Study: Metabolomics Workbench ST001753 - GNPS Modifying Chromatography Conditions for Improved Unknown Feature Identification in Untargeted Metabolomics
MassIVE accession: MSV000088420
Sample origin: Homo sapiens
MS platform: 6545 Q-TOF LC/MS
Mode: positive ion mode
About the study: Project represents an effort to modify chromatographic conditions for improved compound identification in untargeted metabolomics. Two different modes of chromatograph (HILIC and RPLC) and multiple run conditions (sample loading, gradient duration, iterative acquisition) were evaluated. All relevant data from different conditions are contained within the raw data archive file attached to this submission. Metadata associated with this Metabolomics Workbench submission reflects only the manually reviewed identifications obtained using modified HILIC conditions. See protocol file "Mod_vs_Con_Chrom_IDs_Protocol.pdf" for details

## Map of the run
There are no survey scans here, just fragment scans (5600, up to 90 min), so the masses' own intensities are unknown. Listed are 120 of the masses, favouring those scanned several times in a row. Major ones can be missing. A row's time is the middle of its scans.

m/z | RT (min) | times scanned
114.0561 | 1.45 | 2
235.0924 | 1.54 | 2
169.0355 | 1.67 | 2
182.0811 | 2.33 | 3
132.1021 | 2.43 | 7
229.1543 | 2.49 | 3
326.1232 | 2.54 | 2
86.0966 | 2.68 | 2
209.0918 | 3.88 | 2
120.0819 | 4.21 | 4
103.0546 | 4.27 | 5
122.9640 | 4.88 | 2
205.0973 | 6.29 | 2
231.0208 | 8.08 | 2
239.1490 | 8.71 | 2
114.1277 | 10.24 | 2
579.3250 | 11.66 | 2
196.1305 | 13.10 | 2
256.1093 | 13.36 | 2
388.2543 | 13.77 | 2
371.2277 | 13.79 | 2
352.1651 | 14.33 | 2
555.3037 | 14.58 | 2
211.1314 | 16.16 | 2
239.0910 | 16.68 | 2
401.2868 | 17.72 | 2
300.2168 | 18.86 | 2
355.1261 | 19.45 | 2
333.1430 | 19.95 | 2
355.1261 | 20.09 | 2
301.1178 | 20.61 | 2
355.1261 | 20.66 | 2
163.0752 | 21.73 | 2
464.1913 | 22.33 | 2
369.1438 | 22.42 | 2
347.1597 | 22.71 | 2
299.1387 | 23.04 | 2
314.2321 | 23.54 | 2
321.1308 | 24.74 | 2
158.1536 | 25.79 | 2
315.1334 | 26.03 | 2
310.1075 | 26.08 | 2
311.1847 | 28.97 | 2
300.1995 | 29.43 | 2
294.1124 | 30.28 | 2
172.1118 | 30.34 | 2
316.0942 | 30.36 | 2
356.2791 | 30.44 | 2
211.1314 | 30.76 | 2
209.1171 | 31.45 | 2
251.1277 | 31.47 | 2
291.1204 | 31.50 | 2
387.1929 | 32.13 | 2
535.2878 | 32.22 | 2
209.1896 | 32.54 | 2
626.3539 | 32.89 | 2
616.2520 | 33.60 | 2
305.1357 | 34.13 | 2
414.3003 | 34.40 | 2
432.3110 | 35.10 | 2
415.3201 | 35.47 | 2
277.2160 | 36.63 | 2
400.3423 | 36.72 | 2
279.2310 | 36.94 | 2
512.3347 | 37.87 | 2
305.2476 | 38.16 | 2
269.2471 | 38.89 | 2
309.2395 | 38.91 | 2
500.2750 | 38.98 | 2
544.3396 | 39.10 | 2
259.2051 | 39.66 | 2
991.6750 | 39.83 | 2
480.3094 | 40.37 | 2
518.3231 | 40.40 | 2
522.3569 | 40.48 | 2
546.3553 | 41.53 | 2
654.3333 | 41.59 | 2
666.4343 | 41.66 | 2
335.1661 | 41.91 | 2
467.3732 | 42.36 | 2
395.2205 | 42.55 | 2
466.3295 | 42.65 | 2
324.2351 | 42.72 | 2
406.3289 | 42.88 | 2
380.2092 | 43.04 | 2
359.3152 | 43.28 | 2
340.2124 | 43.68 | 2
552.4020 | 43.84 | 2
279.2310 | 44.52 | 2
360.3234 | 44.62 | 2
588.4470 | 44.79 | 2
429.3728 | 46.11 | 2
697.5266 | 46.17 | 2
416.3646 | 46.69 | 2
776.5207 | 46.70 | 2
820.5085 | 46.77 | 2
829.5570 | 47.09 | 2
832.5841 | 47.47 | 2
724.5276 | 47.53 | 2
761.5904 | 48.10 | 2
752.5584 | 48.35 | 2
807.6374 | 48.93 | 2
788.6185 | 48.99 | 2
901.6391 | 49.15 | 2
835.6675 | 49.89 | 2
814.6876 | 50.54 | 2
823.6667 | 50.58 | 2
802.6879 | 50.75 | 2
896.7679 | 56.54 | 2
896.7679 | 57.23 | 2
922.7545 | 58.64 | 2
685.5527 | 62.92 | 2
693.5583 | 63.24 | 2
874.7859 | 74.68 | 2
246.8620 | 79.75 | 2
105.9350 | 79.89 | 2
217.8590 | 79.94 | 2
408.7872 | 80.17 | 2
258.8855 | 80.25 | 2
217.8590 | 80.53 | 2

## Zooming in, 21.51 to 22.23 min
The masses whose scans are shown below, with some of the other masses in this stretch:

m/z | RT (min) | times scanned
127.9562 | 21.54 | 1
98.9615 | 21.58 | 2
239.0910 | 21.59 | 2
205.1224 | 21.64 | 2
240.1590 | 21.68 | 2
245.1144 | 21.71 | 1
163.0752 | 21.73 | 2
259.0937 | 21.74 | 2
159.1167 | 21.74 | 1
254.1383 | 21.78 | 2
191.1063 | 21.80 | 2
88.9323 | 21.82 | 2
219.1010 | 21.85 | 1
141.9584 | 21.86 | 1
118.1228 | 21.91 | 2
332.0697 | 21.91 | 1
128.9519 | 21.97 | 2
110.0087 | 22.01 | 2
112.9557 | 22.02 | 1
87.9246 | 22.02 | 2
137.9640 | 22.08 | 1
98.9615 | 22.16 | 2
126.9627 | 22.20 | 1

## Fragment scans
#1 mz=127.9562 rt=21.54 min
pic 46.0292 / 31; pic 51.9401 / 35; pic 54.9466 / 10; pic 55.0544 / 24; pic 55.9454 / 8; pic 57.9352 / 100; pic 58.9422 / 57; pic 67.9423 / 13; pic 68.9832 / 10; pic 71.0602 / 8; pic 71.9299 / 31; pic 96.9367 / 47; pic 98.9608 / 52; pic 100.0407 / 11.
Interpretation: Likely inorganic or metal-containing ion.

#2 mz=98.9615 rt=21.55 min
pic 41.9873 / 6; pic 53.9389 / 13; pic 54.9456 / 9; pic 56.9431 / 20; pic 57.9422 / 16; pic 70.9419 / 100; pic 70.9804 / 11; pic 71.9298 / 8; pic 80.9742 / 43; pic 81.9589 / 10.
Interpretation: Likely inorganic or metal-containing ion.

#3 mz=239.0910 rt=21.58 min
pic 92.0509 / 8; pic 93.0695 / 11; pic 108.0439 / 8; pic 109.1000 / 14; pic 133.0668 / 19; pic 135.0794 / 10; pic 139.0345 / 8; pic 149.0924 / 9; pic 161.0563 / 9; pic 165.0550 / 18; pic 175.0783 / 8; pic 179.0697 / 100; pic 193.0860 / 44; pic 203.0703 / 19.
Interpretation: C12H15O5+; most likely C12H14O5 as [M+H]+. No structure assigned.
Annotated peaks: 203.0703: C12H11O3+ (loss of 2 H2O) | 193.0860: C11H13O3+ (loss of CH2O2) | 179.0697: C10H11O3+ (loss of C2H4O2) | 165.0550: C9H9O3+ (loss of C3H6O2) | 135.0794: C9H11O+ | 109.1000: C8H13+ | 93.0695: C7H9+
Candidates for C12H14O5 [M+H]+, with the chance of each: 3-carboxy-4-methyl-5-propylene-2-furanpropanoic acid, CC=Cc1oc(CCC(=O)O)c(C(=O)O)c1C: 0.21 | 3,4-dimethyl-5-carboxyethyl-2-furanacrylic acid, Cc1c(C=CC(=O)O)oc(CCC(=O)O)c1C: 0.05 | not listed: 0.74

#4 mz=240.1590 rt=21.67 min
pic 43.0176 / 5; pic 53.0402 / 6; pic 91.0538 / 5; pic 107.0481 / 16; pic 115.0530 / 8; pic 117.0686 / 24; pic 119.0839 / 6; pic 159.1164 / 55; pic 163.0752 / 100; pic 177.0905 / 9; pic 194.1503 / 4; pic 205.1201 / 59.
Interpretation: Tentatively 2-Hydroxyibuprofen, CC(C(=O)O)c1ccc(CC(C)(C)O)cc1 (C13H18O3, [M+NH4]+). Class: Phenylpropanoic acids.
Annotated peaks: 177.0905: C11H13O2+ | 163.0752: C10H11O2+ | 159.1164: C12H15+ | 117.0686: C9H9+ | 115.0530: C9H7+ | 107.0481: C7H7O+ | 91.0538: C7H7+ | 43.0176: C2H3O+
Candidates for C13H18O3 [M+NH4]+, with the chance of each: 2-Hydroxyibuprofen, CC(C(=O)O)c1ccc(CC(C)(C)O)cc1: 0.65 | 3-Hydroxyibuprofen, CC(CO)Cc1ccc(C(C)C(=O)O)cc1: 0.04 | 1-Hydroxyibuprofen, CC(C(=O)O)c1ccc(C(O)C(C)C)cc1: 0.04 | not listed: 0.27

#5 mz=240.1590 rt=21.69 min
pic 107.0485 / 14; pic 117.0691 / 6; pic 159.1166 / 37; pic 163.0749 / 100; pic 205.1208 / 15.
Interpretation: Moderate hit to 2-Hydroxyibuprofen, CC(C(=O)O)c1ccc(CC(C)(C)O)cc1; C13H18O3 as [M+NH4]+. The formula is firmer than the structure.
Annotated peaks: 205.1208: C13H17O2+ (loss of H2O + NH3) | 163.0749: C10H11O2+ | 159.1166: C12H15+ | 117.0691: C9H9+ | 107.0485: C7H7O+

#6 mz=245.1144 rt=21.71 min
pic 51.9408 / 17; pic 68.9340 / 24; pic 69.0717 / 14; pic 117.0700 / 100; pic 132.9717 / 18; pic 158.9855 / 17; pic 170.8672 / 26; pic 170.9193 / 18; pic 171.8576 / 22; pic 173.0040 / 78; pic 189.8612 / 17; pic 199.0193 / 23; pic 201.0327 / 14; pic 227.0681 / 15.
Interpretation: Comes out with scan 4, and together they fit one molecule, C13H18O3, as [M+NH4]+ there and [M+Na]+ here. So this ion is probably C13H18NaO3+.

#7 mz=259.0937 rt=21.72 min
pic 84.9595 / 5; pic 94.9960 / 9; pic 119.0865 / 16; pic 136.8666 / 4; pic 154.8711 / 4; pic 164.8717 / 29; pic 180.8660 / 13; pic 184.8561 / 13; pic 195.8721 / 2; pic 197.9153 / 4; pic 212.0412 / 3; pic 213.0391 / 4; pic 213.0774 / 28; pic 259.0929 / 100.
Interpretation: The ion is C13H16NaO4+. Another ion of the same compound would help confirm this.

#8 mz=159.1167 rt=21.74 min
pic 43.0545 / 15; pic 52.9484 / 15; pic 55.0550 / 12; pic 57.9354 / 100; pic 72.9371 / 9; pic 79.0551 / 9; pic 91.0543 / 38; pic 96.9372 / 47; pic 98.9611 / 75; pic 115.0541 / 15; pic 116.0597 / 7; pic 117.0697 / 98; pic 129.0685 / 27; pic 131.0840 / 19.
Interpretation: Tentative composition C12H15+. Another ion of the same compound would help confirm this. Some main peaks are unassigned, so the spectrum may be mixed.

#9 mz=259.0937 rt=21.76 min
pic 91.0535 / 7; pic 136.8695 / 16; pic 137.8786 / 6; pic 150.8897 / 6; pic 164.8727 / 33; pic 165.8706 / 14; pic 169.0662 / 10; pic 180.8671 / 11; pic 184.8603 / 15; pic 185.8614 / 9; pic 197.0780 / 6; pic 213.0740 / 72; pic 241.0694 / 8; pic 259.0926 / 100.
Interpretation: The ion is C13H16NaO4+. Another ion of the same compound would help confirm this. Some main peaks are unassigned, so the spectrum may be mixed.

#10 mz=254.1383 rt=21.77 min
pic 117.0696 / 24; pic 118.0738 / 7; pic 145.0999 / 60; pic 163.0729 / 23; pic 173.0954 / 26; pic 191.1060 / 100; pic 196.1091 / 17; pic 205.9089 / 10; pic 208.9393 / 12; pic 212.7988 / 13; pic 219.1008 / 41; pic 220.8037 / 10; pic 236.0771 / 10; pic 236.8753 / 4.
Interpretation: C13H16O4, seen as [M+NH4]+; assigned to Ibuprofen carboxy acid, CC(Cc1ccc(C(C)C(=O)O)cc1)C(=O)O.
Annotated peaks: 219.1008: C13H15O3+ (loss of H2O + NH3) | 191.1060: C12H15O2+ (loss of CH5NO2) | 173.0954: C12H13O+ | 145.0999: C11H13+ | 117.0696: C9H9+
Candidates for C13H16O4 [M+NH4]+, with the chance of each: Ibuprofen carboxy acid, CC(Cc1ccc(C(C)C(=O)O)cc1)C(=O)O: 0.96 | not listed: 0.04

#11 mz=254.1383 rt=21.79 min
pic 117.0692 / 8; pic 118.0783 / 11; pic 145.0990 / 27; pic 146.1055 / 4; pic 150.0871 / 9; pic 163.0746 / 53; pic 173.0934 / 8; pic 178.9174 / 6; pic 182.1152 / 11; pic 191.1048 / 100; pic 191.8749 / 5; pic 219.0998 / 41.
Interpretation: Mass differences fit H2O + NH3 to 219.0998, C3H9NO2 to 163.0746.

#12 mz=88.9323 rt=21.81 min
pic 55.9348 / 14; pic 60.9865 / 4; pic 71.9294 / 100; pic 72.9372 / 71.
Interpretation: Likely inorganic or metal-containing ion.

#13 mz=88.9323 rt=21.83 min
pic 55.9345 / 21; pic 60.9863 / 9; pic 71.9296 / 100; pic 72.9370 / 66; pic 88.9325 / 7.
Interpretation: Likely inorganic or metal-containing ion.

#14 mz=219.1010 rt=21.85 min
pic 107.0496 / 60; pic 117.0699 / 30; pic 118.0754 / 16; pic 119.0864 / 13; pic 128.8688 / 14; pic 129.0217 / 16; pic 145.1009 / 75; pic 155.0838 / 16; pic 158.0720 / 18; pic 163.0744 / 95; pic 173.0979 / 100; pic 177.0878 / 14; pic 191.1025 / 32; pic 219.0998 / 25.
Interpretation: Appears at about the same time as scan 10, and together they fit one molecule, C13H16O4, as [M+NH4]+ there and [M+H-H2O]+ here. From this scan alone: Mass differences fit CH2O2 + H2O to 155.0838, C2H2O3 to 145.1009. By mass alone: 145.1009 C11H13+, 119.0864 C9H11+, 117.0699 C9H9+.

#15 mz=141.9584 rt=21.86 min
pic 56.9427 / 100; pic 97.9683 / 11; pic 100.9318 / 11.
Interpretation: Likely inorganic or metal-containing ion.

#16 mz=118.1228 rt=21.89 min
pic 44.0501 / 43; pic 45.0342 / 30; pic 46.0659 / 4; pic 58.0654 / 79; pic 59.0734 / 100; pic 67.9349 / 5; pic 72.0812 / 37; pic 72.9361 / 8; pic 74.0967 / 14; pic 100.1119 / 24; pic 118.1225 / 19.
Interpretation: [M+H]+ of C6H15NO, probably N,N-Diethylethanolamine, CCN(CC)CCO.
Annotated peaks: 118.1225: C6H16NO+ precursor | 100.1119: C6H14N+ (loss of H2O) | 74.0967: C4H12N+ (loss of C2H4O) | 72.0812: C4H10N+ (loss of C2H6O) | 58.0654: C3H8N+ (loss of C3H8O) | 46.0659: C2H8N+ (loss of C4H8O) | 45.0342: C2H5O+ (loss of C4H11N) | 44.0501: C2H6N+ (loss of C4H10O)
Candidates for C6H15NO [M+H]+, with the chance of each: N,N-Diethylethanolamine, CCN(CC)CCO: 0.80 | not listed: 0.20

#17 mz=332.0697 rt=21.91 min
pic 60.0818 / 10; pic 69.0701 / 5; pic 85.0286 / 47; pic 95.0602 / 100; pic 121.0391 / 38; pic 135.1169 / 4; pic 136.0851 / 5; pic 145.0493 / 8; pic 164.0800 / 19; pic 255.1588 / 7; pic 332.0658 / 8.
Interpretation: Formula C15H13N3O4S, ion [M+H]+. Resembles Piroxicam (CN1C(C(O)=Nc2ccccn2)=C(O)c2ccccc2S1(=O)=O) but not peak for peak; possibly an isomer. Ambiguous: CN1C(C(=O)Nc2ccccn2)C(=O)c2ccccc2S1(=O)=O fits too.
Annotated peaks: 332.0658: C15H14N3O4S+ precursor | 121.0391: C6H5N2O+ | 95.0602: C5H7N2+

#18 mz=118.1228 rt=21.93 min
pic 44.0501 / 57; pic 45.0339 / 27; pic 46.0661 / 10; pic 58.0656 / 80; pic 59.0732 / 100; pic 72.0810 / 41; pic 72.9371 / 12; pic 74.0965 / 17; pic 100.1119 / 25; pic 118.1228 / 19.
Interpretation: [M+H]+ of C6H15NO, probably N,N-Diethylethanolamine, CCN(CC)CCO.
Annotated peaks: 118.1228: C6H16NO+ precursor | 100.1119: C6H14N+ (loss of H2O) | 74.0965: C4H12N+ (loss of C2H4O) | 72.0810: C4H10N+ (loss of C2H6O) | 58.0656: C3H8N+ (loss of C3H8O) | 46.0661: C2H8N+ (loss of C4H8O) | 45.0339: C2H5O+ (loss of C4H11N) | 44.0501: C2H6N+ (loss of C4H10O)
Candidates for C6H15NO [M+H]+, with the chance of each: N,N-Diethylethanolamine, CCN(CC)CCO: 0.80 | not listed: 0.20

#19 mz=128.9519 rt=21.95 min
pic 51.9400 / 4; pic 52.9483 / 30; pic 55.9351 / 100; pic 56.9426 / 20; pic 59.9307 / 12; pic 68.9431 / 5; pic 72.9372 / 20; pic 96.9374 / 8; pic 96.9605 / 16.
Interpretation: Likely inorganic or metal-containing ion.

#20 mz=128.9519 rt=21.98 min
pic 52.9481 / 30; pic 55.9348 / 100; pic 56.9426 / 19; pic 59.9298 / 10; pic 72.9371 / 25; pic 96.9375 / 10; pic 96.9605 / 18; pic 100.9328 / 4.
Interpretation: Likely inorganic or metal-containing ion.

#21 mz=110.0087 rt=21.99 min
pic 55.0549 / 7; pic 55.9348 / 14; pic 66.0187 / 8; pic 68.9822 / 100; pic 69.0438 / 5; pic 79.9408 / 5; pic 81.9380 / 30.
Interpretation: Likely inorganic or metal-containing ion.

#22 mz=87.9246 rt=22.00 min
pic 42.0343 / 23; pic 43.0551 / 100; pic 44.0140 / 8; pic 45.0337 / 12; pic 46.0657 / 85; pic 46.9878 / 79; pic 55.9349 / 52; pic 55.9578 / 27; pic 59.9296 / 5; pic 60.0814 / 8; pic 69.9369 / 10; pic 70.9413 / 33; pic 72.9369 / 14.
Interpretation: No annotation.

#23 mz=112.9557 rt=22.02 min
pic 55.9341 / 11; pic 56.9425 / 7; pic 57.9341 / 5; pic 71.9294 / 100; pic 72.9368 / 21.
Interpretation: Likely inorganic or metal-containing ion.

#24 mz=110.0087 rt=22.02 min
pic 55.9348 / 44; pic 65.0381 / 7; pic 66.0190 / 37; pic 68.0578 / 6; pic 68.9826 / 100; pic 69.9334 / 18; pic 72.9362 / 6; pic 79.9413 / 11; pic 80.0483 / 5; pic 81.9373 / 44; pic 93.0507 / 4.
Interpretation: Likely inorganic or metal-containing ion.

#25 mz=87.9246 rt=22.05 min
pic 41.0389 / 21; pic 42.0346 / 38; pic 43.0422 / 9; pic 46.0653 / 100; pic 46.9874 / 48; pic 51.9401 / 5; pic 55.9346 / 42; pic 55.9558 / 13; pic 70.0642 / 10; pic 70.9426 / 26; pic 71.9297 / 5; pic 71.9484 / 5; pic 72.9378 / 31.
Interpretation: No confident match or formula.

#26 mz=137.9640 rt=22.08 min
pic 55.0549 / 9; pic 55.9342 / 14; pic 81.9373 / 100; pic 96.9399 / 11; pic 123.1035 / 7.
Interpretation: Likely inorganic or metal-containing ion.

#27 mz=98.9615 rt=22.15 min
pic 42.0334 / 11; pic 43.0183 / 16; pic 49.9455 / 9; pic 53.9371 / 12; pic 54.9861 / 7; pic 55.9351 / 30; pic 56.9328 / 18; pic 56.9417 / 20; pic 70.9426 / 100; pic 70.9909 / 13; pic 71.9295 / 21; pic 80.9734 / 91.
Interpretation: Likely inorganic or metal-containing ion.

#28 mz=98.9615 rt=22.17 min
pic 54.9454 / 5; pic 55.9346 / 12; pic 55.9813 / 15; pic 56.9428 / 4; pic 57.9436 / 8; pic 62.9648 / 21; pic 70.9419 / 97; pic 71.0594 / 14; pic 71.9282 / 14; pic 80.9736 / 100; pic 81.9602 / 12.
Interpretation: Likely inorganic or metal-containing ion.

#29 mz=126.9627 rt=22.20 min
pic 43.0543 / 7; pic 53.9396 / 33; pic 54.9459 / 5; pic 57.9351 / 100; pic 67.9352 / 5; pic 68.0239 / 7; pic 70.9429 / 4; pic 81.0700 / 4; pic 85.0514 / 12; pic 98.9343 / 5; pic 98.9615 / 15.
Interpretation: Likely inorganic or metal-containing ion.

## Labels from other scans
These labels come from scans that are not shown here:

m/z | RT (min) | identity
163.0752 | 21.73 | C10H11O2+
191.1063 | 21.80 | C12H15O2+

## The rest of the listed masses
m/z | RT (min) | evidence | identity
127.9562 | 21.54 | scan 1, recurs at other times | probably an inorganic or metal-containing ion (perhaps background, or a peak's tail)
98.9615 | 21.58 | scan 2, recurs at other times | probably an inorganic or metal-containing ion (perhaps background, or a peak's tail)
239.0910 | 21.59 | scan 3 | probably C12H14O5 [M+H]+
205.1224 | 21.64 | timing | probably [M+H-H2O]+ of the molecule that gives 240.1590 (tentatively 2-Hydroxyibuprofen)
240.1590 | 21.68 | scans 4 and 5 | tentatively 2-Hydroxyibuprofen, C13H18O3 [M+NH4]+
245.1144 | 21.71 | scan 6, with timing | probably [M+Na]+ of the molecule that gives 240.1590 (tentatively 2-Hydroxyibuprofen)
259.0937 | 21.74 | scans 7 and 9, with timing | probably [M+Na]+ of the molecule that gives 254.1383 (Ibuprofen carboxy acid)
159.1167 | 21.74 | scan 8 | tentatively C12H15+ (the spectrum may be mixed)
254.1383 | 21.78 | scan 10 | Ibuprofen carboxy acid, C13H16O4 [M+NH4]+
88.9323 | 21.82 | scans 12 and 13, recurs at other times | probably an inorganic or metal-containing ion (perhaps background, or a peak's tail)
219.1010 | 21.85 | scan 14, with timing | probably [M+H-H2O]+ of the molecule that gives 254.1383 (Ibuprofen carboxy acid)
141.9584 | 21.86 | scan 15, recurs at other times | probably an inorganic or metal-containing ion (perhaps background, or a peak's tail)
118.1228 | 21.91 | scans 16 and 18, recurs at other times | likely N,N-Diethylethanolamine, C6H15NO [M+H]+, usually a lab contaminant (perhaps background, or a peak's tail)
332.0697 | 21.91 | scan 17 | tentatively Piroxicam or an isomer, C15H13N3O4S [M+H]+
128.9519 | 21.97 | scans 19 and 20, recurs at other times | probably an inorganic or metal-containing ion (perhaps background, or a peak's tail)
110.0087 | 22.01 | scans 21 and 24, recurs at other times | probably an inorganic or metal-containing ion (perhaps background, or a peak's tail)
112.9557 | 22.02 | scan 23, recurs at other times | probably an inorganic or metal-containing ion (perhaps background, or a peak's tail)
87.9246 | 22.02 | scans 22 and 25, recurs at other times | no label (perhaps background, or a peak's tail)
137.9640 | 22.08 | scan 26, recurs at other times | probably an inorganic or metal-containing ion (perhaps background, or a peak's tail)
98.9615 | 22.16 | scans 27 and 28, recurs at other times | probably an inorganic or metal-containing ion (perhaps background, or a peak's tail)
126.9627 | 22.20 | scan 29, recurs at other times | probably an inorganic or metal-containing ion (perhaps background, or a peak's tail)

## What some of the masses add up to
- At 21.68 min, 3 masses probably come from one molecule, tentatively 2-Hydroxyibuprofen (C13H18O3): 240.1590 [M+NH4]+, 245.1144 [M+Na]+ and 205.1224 [M+H-H2O]+.
- At 21.78 min, 3 masses probably come from one molecule, Ibuprofen carboxy acid (C13H16O4): 254.1383 [M+NH4]+, 259.0937 [M+Na]+ and 219.1010 [M+H-H2O]+.